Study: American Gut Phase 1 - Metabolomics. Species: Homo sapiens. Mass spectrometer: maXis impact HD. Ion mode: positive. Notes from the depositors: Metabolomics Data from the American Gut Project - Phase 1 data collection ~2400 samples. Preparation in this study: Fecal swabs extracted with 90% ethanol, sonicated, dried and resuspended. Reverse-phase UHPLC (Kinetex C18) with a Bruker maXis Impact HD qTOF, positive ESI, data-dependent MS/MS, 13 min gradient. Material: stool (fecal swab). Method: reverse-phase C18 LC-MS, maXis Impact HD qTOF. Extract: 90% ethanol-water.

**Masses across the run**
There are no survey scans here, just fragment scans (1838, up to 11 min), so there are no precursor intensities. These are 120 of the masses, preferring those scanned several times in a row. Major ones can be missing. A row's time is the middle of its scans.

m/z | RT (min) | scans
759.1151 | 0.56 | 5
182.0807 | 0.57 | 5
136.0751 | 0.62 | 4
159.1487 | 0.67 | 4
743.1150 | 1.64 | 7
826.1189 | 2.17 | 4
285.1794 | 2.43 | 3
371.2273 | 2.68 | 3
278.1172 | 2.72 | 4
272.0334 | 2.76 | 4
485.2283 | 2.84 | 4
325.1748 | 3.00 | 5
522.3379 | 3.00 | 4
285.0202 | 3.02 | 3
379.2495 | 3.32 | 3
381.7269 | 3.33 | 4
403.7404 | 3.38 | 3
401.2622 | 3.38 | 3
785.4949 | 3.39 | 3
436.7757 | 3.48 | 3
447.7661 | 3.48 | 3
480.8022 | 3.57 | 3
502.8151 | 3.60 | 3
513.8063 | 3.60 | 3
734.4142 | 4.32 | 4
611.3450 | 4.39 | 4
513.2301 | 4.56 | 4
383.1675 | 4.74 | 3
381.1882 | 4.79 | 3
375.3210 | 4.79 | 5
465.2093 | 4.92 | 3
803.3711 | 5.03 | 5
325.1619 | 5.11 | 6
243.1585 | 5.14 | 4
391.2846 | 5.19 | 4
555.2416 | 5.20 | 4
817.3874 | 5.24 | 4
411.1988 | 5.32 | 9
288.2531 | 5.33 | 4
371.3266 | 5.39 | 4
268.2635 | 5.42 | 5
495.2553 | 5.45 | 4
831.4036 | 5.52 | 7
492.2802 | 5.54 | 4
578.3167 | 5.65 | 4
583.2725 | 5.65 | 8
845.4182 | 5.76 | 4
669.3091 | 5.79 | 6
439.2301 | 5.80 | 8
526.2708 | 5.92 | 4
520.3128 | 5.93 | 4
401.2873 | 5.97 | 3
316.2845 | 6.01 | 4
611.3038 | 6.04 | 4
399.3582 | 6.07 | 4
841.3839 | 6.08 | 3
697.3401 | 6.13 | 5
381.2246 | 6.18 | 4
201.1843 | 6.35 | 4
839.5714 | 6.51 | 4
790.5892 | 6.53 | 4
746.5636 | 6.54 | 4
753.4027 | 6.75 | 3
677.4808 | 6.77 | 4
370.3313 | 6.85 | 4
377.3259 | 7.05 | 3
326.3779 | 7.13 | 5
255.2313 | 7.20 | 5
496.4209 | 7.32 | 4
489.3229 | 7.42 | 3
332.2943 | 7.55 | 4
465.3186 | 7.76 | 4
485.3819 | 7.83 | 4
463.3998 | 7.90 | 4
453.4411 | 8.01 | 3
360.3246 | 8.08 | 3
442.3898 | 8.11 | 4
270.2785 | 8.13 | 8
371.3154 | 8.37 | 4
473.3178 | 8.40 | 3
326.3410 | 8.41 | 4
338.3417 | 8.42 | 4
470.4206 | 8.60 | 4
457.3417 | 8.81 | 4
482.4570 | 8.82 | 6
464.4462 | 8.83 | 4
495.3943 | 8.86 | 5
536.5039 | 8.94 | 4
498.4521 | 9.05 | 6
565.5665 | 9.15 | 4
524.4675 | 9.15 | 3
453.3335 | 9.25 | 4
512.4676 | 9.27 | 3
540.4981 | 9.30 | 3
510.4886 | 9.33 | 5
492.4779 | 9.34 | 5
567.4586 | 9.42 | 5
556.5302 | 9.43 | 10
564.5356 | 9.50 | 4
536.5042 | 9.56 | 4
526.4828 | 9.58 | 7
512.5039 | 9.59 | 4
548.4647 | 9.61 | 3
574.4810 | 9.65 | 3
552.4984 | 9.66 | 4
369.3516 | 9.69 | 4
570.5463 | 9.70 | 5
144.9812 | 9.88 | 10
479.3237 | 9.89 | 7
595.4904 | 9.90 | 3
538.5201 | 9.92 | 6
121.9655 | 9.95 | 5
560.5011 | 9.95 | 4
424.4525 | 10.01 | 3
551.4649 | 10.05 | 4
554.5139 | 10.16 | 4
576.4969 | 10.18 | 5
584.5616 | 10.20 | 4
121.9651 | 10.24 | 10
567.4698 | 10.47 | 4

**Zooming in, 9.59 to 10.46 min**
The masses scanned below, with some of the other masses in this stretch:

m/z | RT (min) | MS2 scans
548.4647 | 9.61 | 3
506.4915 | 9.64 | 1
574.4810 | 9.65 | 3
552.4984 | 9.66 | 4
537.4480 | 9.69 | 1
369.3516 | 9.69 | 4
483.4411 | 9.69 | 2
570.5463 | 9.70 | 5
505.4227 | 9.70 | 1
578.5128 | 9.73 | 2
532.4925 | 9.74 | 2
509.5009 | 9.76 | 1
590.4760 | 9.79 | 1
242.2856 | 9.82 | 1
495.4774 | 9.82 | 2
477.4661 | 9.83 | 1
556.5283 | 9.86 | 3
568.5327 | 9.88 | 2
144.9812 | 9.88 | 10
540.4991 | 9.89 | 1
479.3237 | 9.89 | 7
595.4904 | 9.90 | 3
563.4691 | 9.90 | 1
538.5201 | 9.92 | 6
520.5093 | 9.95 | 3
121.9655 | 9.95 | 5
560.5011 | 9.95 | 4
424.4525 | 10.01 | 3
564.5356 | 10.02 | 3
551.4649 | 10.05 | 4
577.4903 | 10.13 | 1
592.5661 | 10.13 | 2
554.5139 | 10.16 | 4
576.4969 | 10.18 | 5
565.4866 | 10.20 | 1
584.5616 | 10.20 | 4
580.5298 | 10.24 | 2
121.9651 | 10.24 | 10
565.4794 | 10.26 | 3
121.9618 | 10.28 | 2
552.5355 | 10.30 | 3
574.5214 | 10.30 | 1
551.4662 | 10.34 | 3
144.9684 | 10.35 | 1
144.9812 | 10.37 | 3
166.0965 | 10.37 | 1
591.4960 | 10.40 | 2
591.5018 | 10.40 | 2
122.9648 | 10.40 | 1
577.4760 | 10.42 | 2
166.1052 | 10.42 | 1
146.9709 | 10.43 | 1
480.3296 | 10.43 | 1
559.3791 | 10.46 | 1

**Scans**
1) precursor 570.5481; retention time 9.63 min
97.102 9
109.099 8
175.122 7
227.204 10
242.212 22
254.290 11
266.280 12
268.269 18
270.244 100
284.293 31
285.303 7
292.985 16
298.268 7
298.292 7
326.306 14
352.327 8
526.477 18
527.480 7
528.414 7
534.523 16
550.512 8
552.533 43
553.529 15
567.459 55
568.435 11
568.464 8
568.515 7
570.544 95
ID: The ion is C35H72NO4+. This scan alone may not settle the call.

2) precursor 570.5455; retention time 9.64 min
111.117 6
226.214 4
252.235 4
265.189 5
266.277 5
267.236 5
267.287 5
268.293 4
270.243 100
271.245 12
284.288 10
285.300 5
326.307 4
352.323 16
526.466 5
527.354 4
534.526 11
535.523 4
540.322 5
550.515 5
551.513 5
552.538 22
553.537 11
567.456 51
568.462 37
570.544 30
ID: Ion formula probably C35H72NO4+.

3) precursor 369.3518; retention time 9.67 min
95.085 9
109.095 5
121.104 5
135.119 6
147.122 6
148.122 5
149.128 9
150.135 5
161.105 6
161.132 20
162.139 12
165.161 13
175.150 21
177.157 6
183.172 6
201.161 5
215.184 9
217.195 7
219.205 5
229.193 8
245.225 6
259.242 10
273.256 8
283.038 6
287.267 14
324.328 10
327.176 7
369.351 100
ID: The ion is C27H45+.

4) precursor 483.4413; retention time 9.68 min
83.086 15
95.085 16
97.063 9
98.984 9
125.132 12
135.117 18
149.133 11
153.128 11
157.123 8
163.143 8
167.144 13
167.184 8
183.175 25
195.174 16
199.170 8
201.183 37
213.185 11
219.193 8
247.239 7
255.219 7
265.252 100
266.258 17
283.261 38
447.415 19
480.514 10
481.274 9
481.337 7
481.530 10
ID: Tentatively 12-dodecanoyloxyoctadecanoic acid, CCCCCCCCCCCC(=O)OC(CCCCCC)CCCCCCCCCCC(=O)O or a related isomer (C30H58O4, [M+H]+). Class: Fatty Acyls.
Candidates for C30H58O4 [M+H]+, with the chance of each:
- FAHFA 30:0, CCCCCCCCCCCC(=O)OC(CCCCCCCCC)CCCCCCCC(=O)O: 0.10
- 12-dodecanoyloxyoctadecanoic acid, CCCCCCCCCCCC(=O)OC(CCCCCC)CCCCCCCCCCC(=O)O: 0.10
- 10-dodecanoyloxyoctadecanoic acid, CCCCCCCCCCCC(=O)OC(CCCCCCCC)CCCCCCCCC(=O)O: 0.04
- something else: 0.76
Fragment ions:
- 447.415 = C30H55O2+ (loss of 2 H2O)
- 283.261 = C18H35O2+
- 265.252 = C18H33O+
- 219.193 = C12H27O3+
- 201.183 = C12H25O2+
- 195.174 = C13H23O+
- 125.132 = C9H17+
- 97.063 = C6H9O+
- 95.085 = C7H11+
- 83.086 = C6H11+

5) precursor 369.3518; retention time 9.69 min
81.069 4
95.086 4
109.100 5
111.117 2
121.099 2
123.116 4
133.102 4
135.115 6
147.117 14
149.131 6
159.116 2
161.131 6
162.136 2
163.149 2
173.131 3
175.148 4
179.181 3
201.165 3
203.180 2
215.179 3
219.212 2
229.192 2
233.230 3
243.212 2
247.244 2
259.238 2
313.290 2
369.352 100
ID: Small ions: 173.131 C13H17+, 161.131 C12H17+, 159.116 C12H15+, 147.117 C11H15+, 135.115 C10H15+, 123.116 C9H15+, 95.086 C7H11+, 81.069 C6H9+. No formula scored well. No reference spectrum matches.

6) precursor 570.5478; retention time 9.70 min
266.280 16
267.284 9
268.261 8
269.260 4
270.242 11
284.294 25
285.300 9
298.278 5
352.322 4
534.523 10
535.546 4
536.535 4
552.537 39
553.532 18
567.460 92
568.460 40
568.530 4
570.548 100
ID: Mass differences fit H2O to 552.537, 2 H2O to 534.523. No formula scored well. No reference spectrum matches.

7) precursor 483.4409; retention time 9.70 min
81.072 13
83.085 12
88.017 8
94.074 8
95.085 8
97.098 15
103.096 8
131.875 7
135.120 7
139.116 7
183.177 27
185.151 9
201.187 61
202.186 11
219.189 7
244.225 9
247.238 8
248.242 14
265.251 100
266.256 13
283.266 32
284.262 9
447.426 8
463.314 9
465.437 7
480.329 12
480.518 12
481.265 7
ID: Ion formula probably C30H59O4+. Some main peaks are unassigned, so the spectrum may be mixed.

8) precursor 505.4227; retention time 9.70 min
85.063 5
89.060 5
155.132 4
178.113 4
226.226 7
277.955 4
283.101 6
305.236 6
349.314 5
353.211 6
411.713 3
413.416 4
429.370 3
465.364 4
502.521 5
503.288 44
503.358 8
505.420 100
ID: Appears at about the same time as scan 4, and the two masses fit one molecule, C30H58O4, as [M+H]+ there and [M+Na]+ here. The ion is then C30H58NaO4+.

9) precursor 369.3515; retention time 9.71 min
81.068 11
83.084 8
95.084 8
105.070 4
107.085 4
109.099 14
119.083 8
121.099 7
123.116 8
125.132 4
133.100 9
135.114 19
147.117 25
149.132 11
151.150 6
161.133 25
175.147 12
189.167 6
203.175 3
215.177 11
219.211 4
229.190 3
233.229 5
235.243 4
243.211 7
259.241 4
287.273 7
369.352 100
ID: The ion is C27H45+. This scan alone may not settle the call.

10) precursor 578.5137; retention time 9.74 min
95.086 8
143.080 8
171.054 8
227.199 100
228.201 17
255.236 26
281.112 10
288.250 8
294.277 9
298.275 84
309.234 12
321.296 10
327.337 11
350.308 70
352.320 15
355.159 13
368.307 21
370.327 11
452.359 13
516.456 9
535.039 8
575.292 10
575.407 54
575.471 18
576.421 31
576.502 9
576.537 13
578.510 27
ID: Ion formula probably C36H68NO4+.

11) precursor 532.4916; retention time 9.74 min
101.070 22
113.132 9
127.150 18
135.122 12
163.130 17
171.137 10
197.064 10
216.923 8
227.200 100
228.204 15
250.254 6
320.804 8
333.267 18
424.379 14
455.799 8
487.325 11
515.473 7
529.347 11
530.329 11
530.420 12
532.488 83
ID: Small ions: 113.132 C8H17+, 101.070 C4H9N2O+. No formula scored well. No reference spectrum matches.

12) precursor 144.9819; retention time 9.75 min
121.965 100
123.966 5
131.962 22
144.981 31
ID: Likely inorganic or metal-containing ion.

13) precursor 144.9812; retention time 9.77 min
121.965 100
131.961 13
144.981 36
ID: Likely inorganic or metal-containing ion.

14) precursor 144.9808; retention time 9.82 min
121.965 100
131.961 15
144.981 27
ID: Likely inorganic or metal-containing ion.

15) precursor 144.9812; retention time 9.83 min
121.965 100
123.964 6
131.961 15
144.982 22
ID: Likely inorganic or metal-containing ion.

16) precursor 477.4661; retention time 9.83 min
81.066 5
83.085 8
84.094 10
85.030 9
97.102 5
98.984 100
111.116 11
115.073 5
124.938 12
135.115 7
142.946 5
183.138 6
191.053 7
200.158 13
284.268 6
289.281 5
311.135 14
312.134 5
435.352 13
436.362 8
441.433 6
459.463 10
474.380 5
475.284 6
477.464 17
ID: Ion formula probably C32H61O2+. This ion alone may not settle the call. Some main peaks are unassigned, so the spectrum may be mixed.

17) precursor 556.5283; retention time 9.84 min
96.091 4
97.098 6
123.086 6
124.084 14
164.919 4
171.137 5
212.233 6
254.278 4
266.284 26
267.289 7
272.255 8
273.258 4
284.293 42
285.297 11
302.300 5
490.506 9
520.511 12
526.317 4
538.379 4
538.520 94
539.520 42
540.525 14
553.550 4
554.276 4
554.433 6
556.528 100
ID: The ion is C34H70NO4+. This scan alone may not settle the call.

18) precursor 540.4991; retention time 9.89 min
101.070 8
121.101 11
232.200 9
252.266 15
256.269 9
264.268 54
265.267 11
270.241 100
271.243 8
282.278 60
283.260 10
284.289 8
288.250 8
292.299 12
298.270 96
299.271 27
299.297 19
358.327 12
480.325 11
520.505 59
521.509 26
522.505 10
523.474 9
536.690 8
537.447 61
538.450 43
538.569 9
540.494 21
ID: Ion formula probably C33H66NO4+. Some main peaks are unassigned, so the spectrum may be mixed.

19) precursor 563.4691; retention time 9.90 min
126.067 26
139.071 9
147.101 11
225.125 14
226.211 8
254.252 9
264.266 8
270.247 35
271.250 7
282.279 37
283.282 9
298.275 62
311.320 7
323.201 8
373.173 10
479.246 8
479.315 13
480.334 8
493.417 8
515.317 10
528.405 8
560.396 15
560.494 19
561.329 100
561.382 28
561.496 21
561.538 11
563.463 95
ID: Small ions: 147.101 C7H15O3+. No formula scored well. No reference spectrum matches.

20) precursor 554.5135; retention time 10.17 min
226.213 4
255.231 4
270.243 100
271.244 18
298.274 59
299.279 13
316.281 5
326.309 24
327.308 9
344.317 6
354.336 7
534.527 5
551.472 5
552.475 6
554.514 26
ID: Ion C34H68NO4+, likely [M+H]+ of C34H67NO4; structure open. Class: Fatty Acyls.
Candidates for C34H67NO4 [M+H]+, with the chance of each:
- CCCCCCCCCCCCCCCCCC(=O)OCCN(CCO)C(=O)CCCCCCCCCCC (in silico): 0.12
- 2-(2-dodecanoyloxyethylamino)ethyl octadecanoate, CCCCCCCCCCCCCCCCCC(=O)OCCNCCOC(=O)CCCCCCCCCCC: 0.04
- something else: 0.84
Fragment ions:
- 554.514 = C34H68NO4+ (precursor)
- 354.336 = C22H44NO2+
- 316.281 = C18H38NO3+
- 298.274 = C18H36NO2+
- 270.243 = C16H32NO2+
- 255.231 = C16H31O2+

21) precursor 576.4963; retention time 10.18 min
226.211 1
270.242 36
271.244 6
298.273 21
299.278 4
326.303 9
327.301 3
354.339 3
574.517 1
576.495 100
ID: Elutes with scan 20, and the two masses fit one molecule, C34H67NO4, as [M+H]+ there and [M+Na]+ here. That would make the ion C34H67NNaO4+.
Fragment ions:
- 576.495 = C34H67NNaO4+ (precursor)
- 326.303 = C20H40NO2+
- 298.273 = C18H36NO2+
- 270.242 = C16H32NO2+

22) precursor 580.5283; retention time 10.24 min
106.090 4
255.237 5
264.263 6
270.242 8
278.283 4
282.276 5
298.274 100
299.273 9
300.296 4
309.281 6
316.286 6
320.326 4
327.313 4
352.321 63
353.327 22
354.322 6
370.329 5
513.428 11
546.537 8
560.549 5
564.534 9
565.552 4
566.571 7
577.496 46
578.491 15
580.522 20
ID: Ion formula probably C36H70NO4+.

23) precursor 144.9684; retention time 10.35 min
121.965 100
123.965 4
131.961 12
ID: Likely inorganic or metal-containing ion.

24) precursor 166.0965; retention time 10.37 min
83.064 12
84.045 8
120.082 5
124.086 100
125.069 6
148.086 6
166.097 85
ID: Ion C8H12N3O+, likely [M+H]+ of C8H11N3O; structure open.
Candidates for C8H11N3O [M+H]+, with the chance of each:
- CC(=O)Nc1cnc(C)nc1C (in silico): 0.07
- N-(2,5-dimethylpyrimidin-4-yl)acetamide, CC(=O)Nc1nc(C)ncc1C (in silico): 0.07
- N-(4,6-dimethylpyrimidin-2-yl)acetamide, CC(=O)Nc1nc(C)cc(C)n1: 0.06
- 1-(4,6-dimethyl-1,3,5-triazin-2-yl)propan-2-one, CC(=O)Cc1nc(C)nc(C)n1: 0.06
- N-(2,6-dimethylpyrimidin-4-yl)acetamide, CC(=O)Nc1cc(C)nc(C)n1 (in silico): 0.03
- something else: 0.71
Fragment ions:
- 166.097 = C8H12N3O+ (precursor)
- 148.086 = C8H10N3+ (loss of H2O)
- 124.086 = C6H10N3+ (loss of C2H2O)

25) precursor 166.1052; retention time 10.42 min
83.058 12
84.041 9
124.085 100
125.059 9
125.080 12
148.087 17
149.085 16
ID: Small ions: 124.085 C6H10N3+. No formula scored well. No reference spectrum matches.

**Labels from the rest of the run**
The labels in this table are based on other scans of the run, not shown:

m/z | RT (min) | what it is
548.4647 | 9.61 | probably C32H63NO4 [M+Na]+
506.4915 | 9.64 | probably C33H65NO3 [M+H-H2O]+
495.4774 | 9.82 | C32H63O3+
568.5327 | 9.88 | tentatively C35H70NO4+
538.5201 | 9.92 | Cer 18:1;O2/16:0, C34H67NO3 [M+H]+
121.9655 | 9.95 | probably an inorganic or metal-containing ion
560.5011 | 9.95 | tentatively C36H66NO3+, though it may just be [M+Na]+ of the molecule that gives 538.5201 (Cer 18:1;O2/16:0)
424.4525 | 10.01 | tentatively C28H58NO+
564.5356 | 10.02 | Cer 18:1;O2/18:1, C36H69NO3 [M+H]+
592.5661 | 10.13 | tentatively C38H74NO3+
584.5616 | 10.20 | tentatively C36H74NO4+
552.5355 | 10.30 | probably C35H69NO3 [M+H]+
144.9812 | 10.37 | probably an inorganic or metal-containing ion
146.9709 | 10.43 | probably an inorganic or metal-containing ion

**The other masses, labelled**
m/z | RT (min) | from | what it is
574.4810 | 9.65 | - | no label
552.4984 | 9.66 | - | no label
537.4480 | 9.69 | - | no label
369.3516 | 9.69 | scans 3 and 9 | probably C27H45+
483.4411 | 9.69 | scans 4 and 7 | tentatively 12-dodecanoyloxyoctadecanoic acid or an isomer, C30H58O4 [M+H]+
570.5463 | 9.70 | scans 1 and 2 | probably C35H72NO4+
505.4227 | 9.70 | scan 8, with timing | probably [M+Na]+ of the molecule that gives 483.4411 (tentatively 12-dodecanoyloxyoctadecanoic acid or an isomer)
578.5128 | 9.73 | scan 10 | tentatively C36H68NO4+
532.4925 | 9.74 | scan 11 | no label
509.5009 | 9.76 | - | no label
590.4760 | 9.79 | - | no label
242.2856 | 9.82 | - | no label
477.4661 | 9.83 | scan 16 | tentatively C32H61O2+ (the spectrum may be mixed)
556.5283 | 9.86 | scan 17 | probably C34H70NO4+
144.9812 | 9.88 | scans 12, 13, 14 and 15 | probably an inorganic or metal-containing ion
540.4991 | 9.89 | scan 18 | tentatively C33H66NO4+ (the spectrum may be mixed)
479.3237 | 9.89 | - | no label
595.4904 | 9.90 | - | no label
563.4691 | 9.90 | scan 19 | no label
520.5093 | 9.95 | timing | probably [M+H-H2O]+ of the molecule that gives 538.5201 (Cer 18:1;O2/16:0)
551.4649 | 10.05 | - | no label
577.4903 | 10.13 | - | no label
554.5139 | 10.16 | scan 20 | probably C34H67NO4 [M+H]+
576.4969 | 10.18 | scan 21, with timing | probably [M+Na]+ of the molecule that gives 554.5139 (C34H67NO4)
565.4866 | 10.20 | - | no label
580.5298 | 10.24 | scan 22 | tentatively C36H70NO4+
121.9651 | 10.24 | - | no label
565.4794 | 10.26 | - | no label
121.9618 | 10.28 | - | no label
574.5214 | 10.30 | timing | probably [M+Na]+ of the molecule that gives 552.5355 (C35H69NO3)
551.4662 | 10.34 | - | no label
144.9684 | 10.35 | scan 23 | probably an inorganic or metal-containing ion
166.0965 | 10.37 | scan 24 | probably C8H11N3O [M+H]+
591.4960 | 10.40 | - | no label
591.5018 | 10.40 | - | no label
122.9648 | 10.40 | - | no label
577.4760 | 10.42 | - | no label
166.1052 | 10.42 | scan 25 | no label
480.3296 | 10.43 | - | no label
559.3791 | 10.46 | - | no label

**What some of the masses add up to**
- At 9.69 min, 2 masses probably come from one molecule, tentatively 12-dodecanoyloxyoctadecanoic acid or an isomer (C30H58O4): 483.4411 [M+H]+ and 505.4227 [M+Na]+.
- At 9.92 min, 2 masses probably come from one molecule, Cer 18:1;O2/16:0 (C34H67NO3): 538.5201 [M+H]+ and 520.5093 [M+H-H2O]+.
- At 10.16 min, 2 masses probably come from one molecule, C34H67NO4: 554.5139 [M+H]+ and 576.4969 [M+Na]+.
- At 10.30 min, 2 masses probably come from one molecule, C35H69NO3: 552.5355 [M+H]+ and 574.5214 [M+Na]+.